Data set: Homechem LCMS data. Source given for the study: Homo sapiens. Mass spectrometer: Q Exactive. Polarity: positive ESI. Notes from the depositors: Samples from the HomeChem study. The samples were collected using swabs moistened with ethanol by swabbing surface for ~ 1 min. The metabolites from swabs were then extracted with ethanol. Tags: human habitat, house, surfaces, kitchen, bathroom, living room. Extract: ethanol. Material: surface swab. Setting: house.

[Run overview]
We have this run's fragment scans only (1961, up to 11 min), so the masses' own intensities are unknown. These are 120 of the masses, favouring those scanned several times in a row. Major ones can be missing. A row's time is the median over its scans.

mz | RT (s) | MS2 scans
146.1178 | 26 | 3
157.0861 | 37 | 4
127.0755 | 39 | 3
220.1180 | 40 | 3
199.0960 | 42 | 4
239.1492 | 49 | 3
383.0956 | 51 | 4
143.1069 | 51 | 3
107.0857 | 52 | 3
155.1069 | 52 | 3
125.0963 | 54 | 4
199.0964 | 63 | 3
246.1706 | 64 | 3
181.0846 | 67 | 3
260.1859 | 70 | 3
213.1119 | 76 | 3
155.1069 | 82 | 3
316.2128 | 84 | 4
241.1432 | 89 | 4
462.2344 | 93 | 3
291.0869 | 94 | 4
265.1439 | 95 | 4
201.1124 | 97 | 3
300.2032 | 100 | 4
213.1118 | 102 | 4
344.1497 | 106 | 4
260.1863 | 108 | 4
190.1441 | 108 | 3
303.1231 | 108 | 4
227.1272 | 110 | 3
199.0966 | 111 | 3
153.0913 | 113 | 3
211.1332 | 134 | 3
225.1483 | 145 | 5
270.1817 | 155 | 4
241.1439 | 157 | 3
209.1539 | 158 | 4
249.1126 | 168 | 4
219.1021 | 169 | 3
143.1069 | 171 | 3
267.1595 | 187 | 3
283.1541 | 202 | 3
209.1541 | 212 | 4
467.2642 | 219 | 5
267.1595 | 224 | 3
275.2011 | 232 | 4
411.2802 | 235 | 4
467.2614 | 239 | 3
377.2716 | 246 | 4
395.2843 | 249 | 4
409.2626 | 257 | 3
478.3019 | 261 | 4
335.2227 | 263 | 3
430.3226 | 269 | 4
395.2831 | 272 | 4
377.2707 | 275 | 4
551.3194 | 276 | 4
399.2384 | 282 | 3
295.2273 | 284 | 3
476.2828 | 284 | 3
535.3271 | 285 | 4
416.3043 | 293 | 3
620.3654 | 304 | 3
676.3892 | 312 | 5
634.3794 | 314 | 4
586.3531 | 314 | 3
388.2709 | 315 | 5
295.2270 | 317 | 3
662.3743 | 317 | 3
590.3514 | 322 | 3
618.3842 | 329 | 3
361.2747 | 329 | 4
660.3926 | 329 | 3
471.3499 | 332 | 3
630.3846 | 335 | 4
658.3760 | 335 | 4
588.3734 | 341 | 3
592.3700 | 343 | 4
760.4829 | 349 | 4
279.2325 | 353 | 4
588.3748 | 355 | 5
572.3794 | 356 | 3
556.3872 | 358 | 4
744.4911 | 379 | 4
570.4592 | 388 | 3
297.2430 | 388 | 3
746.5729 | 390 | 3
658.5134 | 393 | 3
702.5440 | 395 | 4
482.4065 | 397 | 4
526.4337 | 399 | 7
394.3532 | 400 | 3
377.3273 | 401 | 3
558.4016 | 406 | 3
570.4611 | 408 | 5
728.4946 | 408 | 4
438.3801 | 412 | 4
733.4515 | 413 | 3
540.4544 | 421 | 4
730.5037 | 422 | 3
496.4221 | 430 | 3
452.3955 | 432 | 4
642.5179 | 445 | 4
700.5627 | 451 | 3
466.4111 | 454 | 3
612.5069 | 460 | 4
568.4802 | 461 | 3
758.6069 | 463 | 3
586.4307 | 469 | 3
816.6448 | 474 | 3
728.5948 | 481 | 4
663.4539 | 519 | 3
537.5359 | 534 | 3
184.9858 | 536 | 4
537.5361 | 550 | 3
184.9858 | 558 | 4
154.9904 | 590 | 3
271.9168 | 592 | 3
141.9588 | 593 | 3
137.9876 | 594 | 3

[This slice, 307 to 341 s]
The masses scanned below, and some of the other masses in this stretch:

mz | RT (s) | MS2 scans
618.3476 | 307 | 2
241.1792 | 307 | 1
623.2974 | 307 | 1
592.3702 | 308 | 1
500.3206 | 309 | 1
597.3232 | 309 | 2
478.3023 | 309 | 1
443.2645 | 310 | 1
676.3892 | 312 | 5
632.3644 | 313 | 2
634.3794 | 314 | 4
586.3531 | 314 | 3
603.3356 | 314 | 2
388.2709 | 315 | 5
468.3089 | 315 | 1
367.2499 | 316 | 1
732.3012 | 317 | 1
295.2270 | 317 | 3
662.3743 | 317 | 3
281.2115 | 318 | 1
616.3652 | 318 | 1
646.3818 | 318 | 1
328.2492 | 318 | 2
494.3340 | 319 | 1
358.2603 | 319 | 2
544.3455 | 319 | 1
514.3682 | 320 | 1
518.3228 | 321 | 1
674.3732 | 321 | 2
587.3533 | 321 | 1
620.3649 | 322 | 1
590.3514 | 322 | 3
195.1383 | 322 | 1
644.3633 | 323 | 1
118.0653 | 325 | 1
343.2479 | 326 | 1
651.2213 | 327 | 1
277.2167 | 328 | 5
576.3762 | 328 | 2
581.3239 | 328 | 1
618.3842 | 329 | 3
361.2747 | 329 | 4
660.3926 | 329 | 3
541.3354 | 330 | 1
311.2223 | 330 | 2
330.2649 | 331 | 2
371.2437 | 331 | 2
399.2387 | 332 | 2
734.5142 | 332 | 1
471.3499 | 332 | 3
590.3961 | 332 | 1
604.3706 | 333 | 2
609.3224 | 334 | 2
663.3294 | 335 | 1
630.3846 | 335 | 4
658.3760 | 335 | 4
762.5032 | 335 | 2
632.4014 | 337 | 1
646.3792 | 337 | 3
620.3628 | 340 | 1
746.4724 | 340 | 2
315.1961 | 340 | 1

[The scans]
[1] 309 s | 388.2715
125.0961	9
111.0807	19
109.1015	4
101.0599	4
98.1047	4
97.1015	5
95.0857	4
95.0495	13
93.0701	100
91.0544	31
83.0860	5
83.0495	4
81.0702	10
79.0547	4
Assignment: The ion is C20H38NO6+.
Annotated peaks:
m/z 79.0547 C6H7+
m/z 81.0702 C6H9+
m/z 83.0495 C5H7O+
m/z 83.0860 C6H11+
m/z 91.0544 C7H7+
m/z 93.0701 C7H9+
m/z 95.0495 C6H7O+
m/z 95.0857 C7H11+
m/z 97.1015 C7H13+
m/z 101.0599 C5H9O2+
m/z 109.1015 C8H13+
m/z 111.0807 C7H11O+

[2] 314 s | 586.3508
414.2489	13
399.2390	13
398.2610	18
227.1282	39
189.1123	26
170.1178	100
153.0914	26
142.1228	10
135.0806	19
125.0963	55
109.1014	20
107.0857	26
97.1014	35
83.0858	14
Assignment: Fragments with one fitting formula: 170.1178 C9H16NO2+, 142.1228 C8H16NO+, 109.1014 C8H13+, 107.0857 C8H11+, 97.1014 C7H13+, 83.0858 C6H11+. Tentative formulas, best first: C32H48N3O7+ 0.43; C29H52N3O7S+ 0.11.

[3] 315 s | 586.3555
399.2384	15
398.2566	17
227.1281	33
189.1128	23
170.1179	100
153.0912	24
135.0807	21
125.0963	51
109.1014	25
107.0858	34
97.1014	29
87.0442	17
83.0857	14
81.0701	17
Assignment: Tentative composition C28H53NNaO10+. Another ion of the same compound would help confirm this.
Annotated peaks:
m/z 81.0701 C6H9+
m/z 83.0857 C6H11+
m/z 87.0442 C4H7O2+
m/z 97.1014 C7H13+
m/z 107.0858 C8H11+
m/z 109.1014 C8H13+
m/z 153.0912 C9H13O2+
m/z 170.1179 C9H16NO2+
m/z 189.1128 C9H17O4+
m/z 227.1281 C12H19O4+
m/z 399.2384 C21H35O7+

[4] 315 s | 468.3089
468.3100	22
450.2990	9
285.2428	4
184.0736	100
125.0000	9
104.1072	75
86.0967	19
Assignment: Fragments are those of a lysophosphatidylcholine. Mass fits LPC 14:0, C22H46NO7P, as [M+H]+. Branching and the place of the chain on the backbone are not determined.
Annotated peaks:
m/z 86.0967 C5H12N+
m/z 104.1072 C5H14NO+
m/z 125.0000 C2H6O4P+
m/z 184.0736 C5H15NO4P+
m/z 285.2428 C17H33O3+ (loss of C5H14NO4P)
m/z 450.2990 C22H45NO6P+ (loss of H2O)
m/z 468.3100 precursor

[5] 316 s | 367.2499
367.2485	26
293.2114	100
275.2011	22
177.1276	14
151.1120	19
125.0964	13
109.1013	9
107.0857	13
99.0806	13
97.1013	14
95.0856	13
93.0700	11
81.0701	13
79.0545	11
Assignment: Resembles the [M+H-H2O]+ spectrum of FA 18:2;O3 (m/z 311.2217); the precursor differs by +C3H4O. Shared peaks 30, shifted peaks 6. Ion formula C21H35O5+. The scaffold is a hypothesis.
Annotated peaks:
m/z 79.0545 C6H7+
m/z 81.0701 C6H9+
m/z 93.0700 C7H9+
m/z 95.0856 C7H11+
m/z 97.1013 C7H13+
m/z 107.0857 C8H11+
m/z 109.1013 C8H13+
m/z 151.1120 C10H15O+
m/z 177.1276 C12H17O+ (loss of C9H18O4)
m/z 275.2011 C18H27O2+ (loss of C3H8O3)
m/z 293.2114 C18H29O3+ (loss of C3H6O2)
m/z 367.2485 precursor

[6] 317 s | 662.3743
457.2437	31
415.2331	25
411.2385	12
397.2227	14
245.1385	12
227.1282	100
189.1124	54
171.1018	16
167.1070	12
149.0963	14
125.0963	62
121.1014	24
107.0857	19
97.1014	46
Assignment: Tentative composition C32H56NO13+. This scan alone may not settle the call.
Annotated peaks:
m/z 97.1014 C7H13+
m/z 107.0857 C8H11+
m/z 149.0963 C10H13O+
m/z 167.1070 C10H15O2+
m/z 171.1018 C9H15O3+
m/z 189.1124 C9H17O4+
m/z 227.1282 C12H19O4+
m/z 245.1385 C12H21O5+
m/z 397.2227 C21H33O7+
m/z 411.2385 C22H35O7+
m/z 415.2331 C21H35O8+
m/z 457.2437 C23H37O9+

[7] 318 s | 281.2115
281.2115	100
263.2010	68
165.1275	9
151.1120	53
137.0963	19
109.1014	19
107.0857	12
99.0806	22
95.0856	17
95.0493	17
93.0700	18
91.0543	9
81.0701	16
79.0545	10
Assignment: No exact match. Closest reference: FA 18:2;O ([M+H]+ 297.2424), shifted by -16.0313 (-CH4). (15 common, 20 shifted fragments) So [M+H]+ of C17H28O3. The formula is firmer than the structure.
Annotated peaks:
m/z 79.0545 C6H7+
m/z 81.0701 C6H9+
m/z 91.0543 C7H7+ (loss of C10H22O3)
m/z 93.0700 C7H9+ (loss of C10H20O3)
m/z 95.0493 C6H7O+ (loss of C11H22O2)
m/z 95.0856 C7H11+ (loss of C10H18O3)
m/z 99.0806 C6H11O+ (loss of C11H18O2)
m/z 107.0857 C8H11+ (loss of C9H18O3)
m/z 109.1014 C8H13+ (loss of C9H16O3)
m/z 137.0963 C9H13O+ (loss of C8H16O2)
m/z 151.1120 C10H15O+ (loss of C7H14O2)
m/z 165.1275 C11H17O+ (loss of C6H12O2)
m/z 263.2010 C17H27O2+ (loss of H2O)
m/z 281.2115 precursor

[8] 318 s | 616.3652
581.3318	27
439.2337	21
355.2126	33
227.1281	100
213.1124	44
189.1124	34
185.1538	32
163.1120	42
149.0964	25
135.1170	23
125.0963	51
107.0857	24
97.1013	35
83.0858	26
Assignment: Fragments with one fitting formula: 163.1120 C11H15O+, 149.0964 C10H13O+, 135.1170 C10H15+, 107.0857 C8H11+, 97.1013 C7H13+, 83.0858 C6H11+.

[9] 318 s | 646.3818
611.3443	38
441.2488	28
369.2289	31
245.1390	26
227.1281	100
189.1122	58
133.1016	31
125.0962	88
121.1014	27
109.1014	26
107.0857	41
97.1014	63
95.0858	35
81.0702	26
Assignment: Tentative composition C32H56NO12+. Another ion of the same compound would help confirm this.
Annotated peaks:
m/z 81.0702 C6H9+
m/z 95.0858 C7H11+
m/z 97.1014 C7H13+
m/z 107.0857 C8H11+
m/z 109.1014 C8H13+
m/z 133.1016 C10H13+
m/z 189.1122 C9H17O4+
m/z 227.1281 C12H19O4+
m/z 245.1390 C12H21O5+
m/z 369.2289 C20H33O6+
m/z 441.2488 C23H37O8+
m/z 611.3443 C32H51O11+ (loss of H2O + NH3)

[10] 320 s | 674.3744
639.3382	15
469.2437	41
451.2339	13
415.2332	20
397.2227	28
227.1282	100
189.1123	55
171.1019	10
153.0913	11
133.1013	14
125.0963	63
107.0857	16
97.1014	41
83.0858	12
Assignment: Precursor loses H2O + NH3 to 639.3382. Fragments with one fitting formula: 171.1019 C9H15O3+, 133.1013 C10H13+, 107.0857 C8H11+, 97.1014 C7H13+, 83.0858 C6H11+. Tentative formulas, best first: C33H56NO13+ 0.46.

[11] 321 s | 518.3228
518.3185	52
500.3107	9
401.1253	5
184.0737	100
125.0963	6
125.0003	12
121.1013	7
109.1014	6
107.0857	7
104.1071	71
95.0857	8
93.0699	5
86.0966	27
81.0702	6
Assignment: Fragments are those of a lysophosphatidylcholine. Mass fits LPC 18:3, C26H48NO7P, as [M+H]+.
Annotated peaks:
m/z 81.0702 C6H9+
m/z 86.0966 C5H12N+
m/z 93.0699 C7H9+
m/z 95.0857 C7H11+
m/z 104.1071 C5H14NO+
m/z 107.0857 C8H11+
m/z 109.1014 C8H13+
m/z 125.0003 C2H6O4P+
m/z 184.0737 C5H15NO4P+

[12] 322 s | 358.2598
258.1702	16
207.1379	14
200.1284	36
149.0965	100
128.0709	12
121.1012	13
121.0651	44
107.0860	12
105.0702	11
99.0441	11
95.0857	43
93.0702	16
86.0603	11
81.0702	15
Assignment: Tentative composition C19H36NO5+. Another ion of the same compound would help confirm this.
Annotated peaks:
m/z 81.0702 C6H9+
m/z 93.0702 C7H9+
m/z 95.0857 C7H11+
m/z 99.0441 C5H7O2+
m/z 105.0702 C8H9+
m/z 107.0860 C8H11+
m/z 121.0651 C8H9O+
m/z 149.0965 C10H13O+
m/z 200.1284 C10H18NO3+ (loss of C9H18O2)
m/z 258.1702 C13H24NO4+ (loss of C6H12O)

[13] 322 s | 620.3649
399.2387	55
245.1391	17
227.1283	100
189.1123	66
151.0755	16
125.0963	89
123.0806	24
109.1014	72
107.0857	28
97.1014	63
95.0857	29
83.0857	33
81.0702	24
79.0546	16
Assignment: Tentative composition C30H54NO12+.
Annotated peaks:
m/z 79.0546 C6H7+
m/z 81.0702 C6H9+
m/z 83.0857 C6H11+
m/z 95.0857 C7H11+
m/z 97.1014 C7H13+
m/z 107.0857 C8H11+
m/z 109.1014 C8H13+
m/z 151.0755 C9H11O2+
m/z 189.1123 C9H17O4+
m/z 227.1283 C12H19O4+
m/z 245.1391 C12H21O5+
m/z 399.2387 C21H35O7+

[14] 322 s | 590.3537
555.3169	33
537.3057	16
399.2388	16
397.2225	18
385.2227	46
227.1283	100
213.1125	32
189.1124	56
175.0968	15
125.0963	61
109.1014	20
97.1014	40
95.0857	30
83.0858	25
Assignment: Precursor loses H2O + NH3 to 555.3169. Tentative formulas, best first: C29H52NO11+ 0.74. Assuming C29H52NO11+: peaks explained: 555.3169 C29H47O10+, 537.3057 C29H45O9+, 399.2388 C21H35O7+, 397.2225 C21H33O7+, 385.2227 C20H33O7+, 227.1283 C12H19O4+, 213.1125 C11H17O4+, 189.1124 C9H17O4+, 175.0968 C8H15O4+, 109.1014 C8H13+, 97.1014 C7H13+, 95.0857 C7H11+, 83.0858 C6H11+.

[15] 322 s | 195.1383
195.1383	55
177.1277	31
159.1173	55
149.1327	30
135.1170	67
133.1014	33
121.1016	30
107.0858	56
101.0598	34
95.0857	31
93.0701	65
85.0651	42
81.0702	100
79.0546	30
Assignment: The ion is C12H19O2+.
Annotated peaks:
m/z 79.0546 C6H7+ (loss of C6H12O2)
m/z 81.0702 C6H9+ (loss of C6H10O2)
m/z 85.0651 C5H9O+ (loss of C7H10O)
m/z 93.0701 C7H9+ (loss of C5H10O2)
m/z 95.0857 C7H11+ (loss of C5H8O2)
m/z 101.0598 C5H9O2+ (loss of C7H10)
m/z 107.0858 C8H11+ (loss of C4H8O2)
m/z 133.1014 C10H13+ (loss of C2H6O2)
m/z 135.1170 C10H15+ (loss of C2H4O2)
m/z 149.1327 C11H17+ (loss of CH2O2)
m/z 159.1173 C12H15+ (loss of 2 H2O)
m/z 177.1277 C12H17O+ (loss of H2O)
m/z 195.1383 precursor

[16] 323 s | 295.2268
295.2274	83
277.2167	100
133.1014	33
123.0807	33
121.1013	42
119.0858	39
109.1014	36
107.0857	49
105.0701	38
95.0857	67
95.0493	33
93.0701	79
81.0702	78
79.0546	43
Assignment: The ion is C18H31O3+.
Annotated peaks:
m/z 79.0546 C6H7+
m/z 81.0702 C6H9+
m/z 93.0701 C7H9+
m/z 95.0493 C6H7O+
m/z 95.0857 C7H11+
m/z 105.0701 C8H9+ (loss of C10H22O3)
m/z 107.0857 C8H11+ (loss of C10H20O3)
m/z 109.1014 C8H13+ (loss of C10H18O3)
m/z 119.0858 C9H11+ (loss of C9H20O3)
m/z 133.1014 C10H13+ (loss of C8H18O3)
m/z 277.2167 C18H29O2+ (loss of H2O)
m/z 295.2274 precursor

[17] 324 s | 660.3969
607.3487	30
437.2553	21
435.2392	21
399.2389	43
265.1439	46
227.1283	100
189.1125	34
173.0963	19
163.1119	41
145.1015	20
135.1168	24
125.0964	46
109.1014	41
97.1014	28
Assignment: Tentative composition C33H58NO12+.
Annotated peaks:
m/z 97.1014 C7H13+
m/z 109.1014 C8H13+
m/z 135.1168 C10H15+
m/z 145.1015 C11H13+
m/z 163.1119 C11H15O+
m/z 173.0963 C12H13O+
m/z 189.1125 C9H17O4+
m/z 227.1283 C12H19O4+
m/z 265.1439 C15H21O4+
m/z 399.2389 C21H35O7+
m/z 437.2553 C24H37O7+
m/z 607.3487 C33H51O10+ (loss of 2 H2O + NH3)

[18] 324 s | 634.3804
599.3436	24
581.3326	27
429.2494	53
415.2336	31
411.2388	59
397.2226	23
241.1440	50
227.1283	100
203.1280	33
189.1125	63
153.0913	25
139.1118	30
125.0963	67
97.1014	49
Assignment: Tentative composition C31H56NO12+.
Annotated peaks:
m/z 97.1014 C7H13+
m/z 139.1118 C9H15O+
m/z 153.0913 C9H13O2+
m/z 189.1125 C9H17O4+
m/z 203.1280 C10H19O4+
m/z 227.1283 C12H19O4+
m/z 241.1440 C13H21O4+
m/z 397.2226 C21H33O7+
m/z 411.2388 C22H35O7+
m/z 415.2336 C21H35O8+
m/z 429.2494 C22H37O8+
m/z 581.3326 C31H49O10+ (loss of 2 H2O + NH3)
m/z 599.3436 C31H51O11+ (loss of H2O + NH3)

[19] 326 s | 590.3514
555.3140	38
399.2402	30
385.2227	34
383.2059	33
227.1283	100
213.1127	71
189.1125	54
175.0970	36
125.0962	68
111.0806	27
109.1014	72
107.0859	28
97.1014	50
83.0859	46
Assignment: Precursor loses H2O + NH3 to 555.3140. Fragments with one fitting formula: 111.0806 C7H11O+, 109.1014 C8H13+, 107.0859 C8H11+, 97.1014 C7H13+, 83.0859 C6H11+.

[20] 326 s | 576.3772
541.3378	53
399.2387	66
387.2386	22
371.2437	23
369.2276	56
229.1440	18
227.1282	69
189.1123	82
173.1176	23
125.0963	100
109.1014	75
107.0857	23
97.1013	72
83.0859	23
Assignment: Tentative composition C29H54NO10+.
Annotated peaks:
m/z 83.0859 C6H11+
m/z 97.1013 C7H13+
m/z 107.0857 C8H11+
m/z 109.1014 C8H13+
m/z 173.1176 C9H17O3+
m/z 189.1123 C9H17O4+
m/z 227.1282 C12H19O4+
m/z 229.1440 C12H21O4+
m/z 369.2276 C20H33O6+
m/z 371.2437 C20H35O6+
m/z 387.2386 C20H35O7+ (loss of C9H19NO3)
m/z 399.2387 C21H35O7+ (loss of C8H19NO3)
m/z 541.3378 C29H49O9+ (loss of H2O + NH3)

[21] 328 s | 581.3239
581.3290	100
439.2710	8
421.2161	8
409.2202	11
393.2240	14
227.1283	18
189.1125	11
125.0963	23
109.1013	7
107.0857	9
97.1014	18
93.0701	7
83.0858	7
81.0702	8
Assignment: Fragments with one fitting formula: 109.1013 C8H13+, 107.0857 C8H11+, 97.1014 C7H13+, 93.0701 C7H9+, 83.0858 C6H11+, 81.0702 C6H9+.

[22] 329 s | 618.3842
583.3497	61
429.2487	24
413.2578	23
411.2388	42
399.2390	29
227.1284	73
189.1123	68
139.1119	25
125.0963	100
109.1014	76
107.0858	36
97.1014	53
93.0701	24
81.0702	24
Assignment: Tentative composition C31H56NO11+.
Annotated peaks:
m/z 81.0702 C6H9+
m/z 93.0701 C7H9+
m/z 97.1014 C7H13+
m/z 107.0858 C8H11+
m/z 109.1014 C8H13+
m/z 139.1119 C9H15O+
m/z 189.1123 C9H17O4+
m/z 227.1284 C12H19O4+
m/z 399.2390 C21H35O7+
m/z 411.2388 C22H35O7+
m/z 429.2487 C22H37O8+ (loss of C9H19NO3)
m/z 583.3497 C31H51O10+ (loss of H2O + NH3)

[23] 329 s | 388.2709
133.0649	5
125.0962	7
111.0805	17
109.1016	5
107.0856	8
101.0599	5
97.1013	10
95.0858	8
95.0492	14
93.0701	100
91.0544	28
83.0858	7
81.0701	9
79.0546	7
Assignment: The ion is C20H38NO6+.
Annotated peaks:
m/z 79.0546 C6H7+
m/z 81.0701 C6H9+
m/z 83.0858 C6H11+
m/z 91.0544 C7H7+
m/z 93.0701 C7H9+
m/z 95.0492 C6H7O+
m/z 95.0858 C7H11+
m/z 97.1013 C7H13+
m/z 101.0599 C5H9O2+
m/z 107.0856 C8H11+
m/z 109.1016 C8H13+
m/z 111.0805 C7H11O+
m/z 133.0649 C9H9O+

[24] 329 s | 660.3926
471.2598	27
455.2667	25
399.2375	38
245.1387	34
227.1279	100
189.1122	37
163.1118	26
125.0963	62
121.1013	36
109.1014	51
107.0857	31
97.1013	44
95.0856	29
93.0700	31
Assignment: Tentative composition C33H58NO12+.
Annotated peaks:
m/z 93.0700 C7H9+
m/z 95.0856 C7H11+
m/z 97.1013 C7H13+
m/z 107.0857 C8H11+
m/z 109.1014 C8H13+
m/z 163.1118 C11H15O+
m/z 189.1122 C9H17O4+
m/z 227.1279 C12H19O4+
m/z 245.1387 C12H21O5+
m/z 399.2375 C21H35O7+
m/z 455.2667 C24H39O8+
m/z 471.2598 C24H39O9+ (loss of C9H19NO3)

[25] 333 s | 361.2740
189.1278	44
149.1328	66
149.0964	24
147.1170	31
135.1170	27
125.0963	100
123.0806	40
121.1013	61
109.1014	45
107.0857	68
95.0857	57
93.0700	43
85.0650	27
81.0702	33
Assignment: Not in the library, but it fragments like FA 18:4 ethyl ester offset by +56.0262 = +C3H4O. (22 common, 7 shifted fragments) Formula C23H36O3, [M+H]+. The link is tentative.
Annotated peaks:
m/z 81.0702 C6H9+
m/z 85.0650 C5H9O+
m/z 93.0700 C7H9+
m/z 95.0857 C7H11+
m/z 107.0857 C8H11+
m/z 109.1014 C8H13+
m/z 135.1170 C10H15+
m/z 147.1170 C11H15+
m/z 149.0964 C10H13O+
m/z 149.1328 C11H17+
m/z 189.1278 C13H17O+ (loss of C10H20O2)

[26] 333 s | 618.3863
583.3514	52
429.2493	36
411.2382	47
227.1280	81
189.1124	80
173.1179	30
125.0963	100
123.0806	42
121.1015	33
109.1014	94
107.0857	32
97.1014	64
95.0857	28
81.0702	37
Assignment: Tentative composition C31H56NO11+.
Annotated peaks:
m/z 81.0702 C6H9+
m/z 95.0857 C7H11+
m/z 97.1014 C7H13+
m/z 107.0857 C8H11+
m/z 109.1014 C8H13+
m/z 173.1179 C9H17O3+
m/z 189.1124 C9H17O4+
m/z 227.1280 C12H19O4+
m/z 411.2382 C22H35O7+
m/z 429.2493 C22H37O8+ (loss of C9H19NO3)

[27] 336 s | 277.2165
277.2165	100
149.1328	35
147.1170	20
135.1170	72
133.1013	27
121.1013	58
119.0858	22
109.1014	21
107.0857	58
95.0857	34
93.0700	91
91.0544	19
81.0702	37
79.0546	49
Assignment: The ion is C18H29O2+.
Annotated peaks:
m/z 79.0546 C6H7+ (loss of C12H22O2)
m/z 81.0702 C6H9+ (loss of C12H20O2)
m/z 91.0544 C7H7+ (loss of C11H22O2)
m/z 93.0700 C7H9+ (loss of C11H20O2)
m/z 95.0857 C7H11+ (loss of C11H18O2)
m/z 107.0857 C8H11+ (loss of C10H18O2)
m/z 109.1014 C8H13+ (loss of C10H16O2)
m/z 119.0858 C9H11+ (loss of C9H18O2)
m/z 133.1013 C10H13+ (loss of C8H16O2)
m/z 135.1170 C10H15+ (loss of C8H14O2)
m/z 147.1170 C11H15+ (loss of C7H14O2)
m/z 149.1328 C11H17+ (loss of C7H12O2)
m/z 277.2165 precursor

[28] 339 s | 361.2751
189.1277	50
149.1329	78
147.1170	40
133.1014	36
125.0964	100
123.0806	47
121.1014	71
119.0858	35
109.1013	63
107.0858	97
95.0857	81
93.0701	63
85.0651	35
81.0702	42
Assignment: Level 3: related to FA 18:4 ethyl ester, with +C3H4O (+56.0262 Da). 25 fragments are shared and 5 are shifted. Formula C23H36O3, [M+H]+. The scaffold is a hypothesis.
Annotated peaks:
m/z 81.0702 C6H9+
m/z 85.0651 C5H9O+
m/z 93.0701 C7H9+
m/z 95.0857 C7H11+
m/z 107.0858 C8H11+
m/z 109.1013 C8H13+
m/z 119.0858 C9H11+
m/z 133.1014 C10H13+
m/z 147.1170 C11H15+
m/z 149.1329 C11H17+
m/z 189.1277 C13H17O+ (loss of C10H20O2)

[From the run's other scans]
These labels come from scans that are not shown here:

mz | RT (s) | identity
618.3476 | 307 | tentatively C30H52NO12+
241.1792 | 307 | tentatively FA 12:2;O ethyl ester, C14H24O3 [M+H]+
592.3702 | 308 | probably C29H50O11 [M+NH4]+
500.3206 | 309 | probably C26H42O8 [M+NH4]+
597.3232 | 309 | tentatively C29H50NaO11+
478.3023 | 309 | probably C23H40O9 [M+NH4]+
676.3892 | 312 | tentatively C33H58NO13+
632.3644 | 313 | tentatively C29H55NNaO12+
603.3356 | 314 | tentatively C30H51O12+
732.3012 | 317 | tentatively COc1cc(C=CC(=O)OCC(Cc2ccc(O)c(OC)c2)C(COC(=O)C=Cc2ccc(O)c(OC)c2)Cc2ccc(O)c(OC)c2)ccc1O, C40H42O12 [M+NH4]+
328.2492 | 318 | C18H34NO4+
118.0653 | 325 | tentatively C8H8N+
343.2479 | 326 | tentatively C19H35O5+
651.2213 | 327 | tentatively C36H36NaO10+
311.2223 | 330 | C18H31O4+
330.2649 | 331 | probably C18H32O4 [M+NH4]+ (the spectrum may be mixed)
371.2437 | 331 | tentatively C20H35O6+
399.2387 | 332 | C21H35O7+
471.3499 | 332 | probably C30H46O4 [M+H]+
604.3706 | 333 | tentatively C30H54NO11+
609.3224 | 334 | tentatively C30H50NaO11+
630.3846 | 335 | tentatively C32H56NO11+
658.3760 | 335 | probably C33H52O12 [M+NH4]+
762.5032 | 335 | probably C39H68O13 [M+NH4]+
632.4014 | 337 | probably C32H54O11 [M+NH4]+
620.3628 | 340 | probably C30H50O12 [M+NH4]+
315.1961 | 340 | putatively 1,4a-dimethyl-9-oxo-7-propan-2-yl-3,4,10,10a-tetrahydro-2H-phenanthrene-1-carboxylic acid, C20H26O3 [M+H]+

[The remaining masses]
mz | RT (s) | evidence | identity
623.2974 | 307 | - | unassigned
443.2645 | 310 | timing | probably [M+H-H2O]+ of the molecule that gives 478.3023 (C23H40O9)
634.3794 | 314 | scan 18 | tentatively C31H56NO12+
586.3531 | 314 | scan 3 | tentatively C28H53NNaO10+
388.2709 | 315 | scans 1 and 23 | C20H38NO6+
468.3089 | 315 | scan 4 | LPC 14:0, C22H46NO7P [M+H]+
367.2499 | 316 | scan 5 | C21H35O5+
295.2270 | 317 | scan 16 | C18H31O3+
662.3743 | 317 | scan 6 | tentatively C32H56NO13+
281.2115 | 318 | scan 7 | probably C17H28O3 [M+H]+
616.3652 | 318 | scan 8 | unassigned
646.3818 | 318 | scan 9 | tentatively C32H56NO12+
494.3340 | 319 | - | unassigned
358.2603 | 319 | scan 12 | tentatively C19H36NO5+
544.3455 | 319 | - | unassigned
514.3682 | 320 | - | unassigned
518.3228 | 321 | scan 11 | LPC 18:3, C26H48NO7P [M+H]+
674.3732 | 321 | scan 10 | unassigned
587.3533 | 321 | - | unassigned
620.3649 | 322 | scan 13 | tentatively C30H54NO12+
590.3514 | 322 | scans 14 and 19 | unassigned
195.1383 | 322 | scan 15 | C12H19O2+
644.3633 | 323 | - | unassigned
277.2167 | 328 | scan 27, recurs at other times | C18H29O2+ (perhaps background, or a peak's tail)
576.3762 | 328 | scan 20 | tentatively C29H54NO10+
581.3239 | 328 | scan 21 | unassigned
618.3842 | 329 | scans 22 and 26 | tentatively C31H56NO11+
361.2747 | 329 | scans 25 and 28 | probably C23H36O3 [M+H]+
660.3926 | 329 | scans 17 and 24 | tentatively C33H58NO12+
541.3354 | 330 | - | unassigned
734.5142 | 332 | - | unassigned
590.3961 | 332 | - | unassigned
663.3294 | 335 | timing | probably [M+Na]+ of the molecule that gives 658.3760 (C33H52O12)
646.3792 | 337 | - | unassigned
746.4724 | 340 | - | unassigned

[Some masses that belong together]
- At 309 s, 2 masses probably come from one molecule, C23H40O9: 478.3023 [M+NH4]+ and 443.2645 [M+H-H2O]+.
- At 335 s, 2 masses probably come from one molecule, C33H52O12: 658.3760 [M+NH4]+ and 663.3294 [M+Na]+.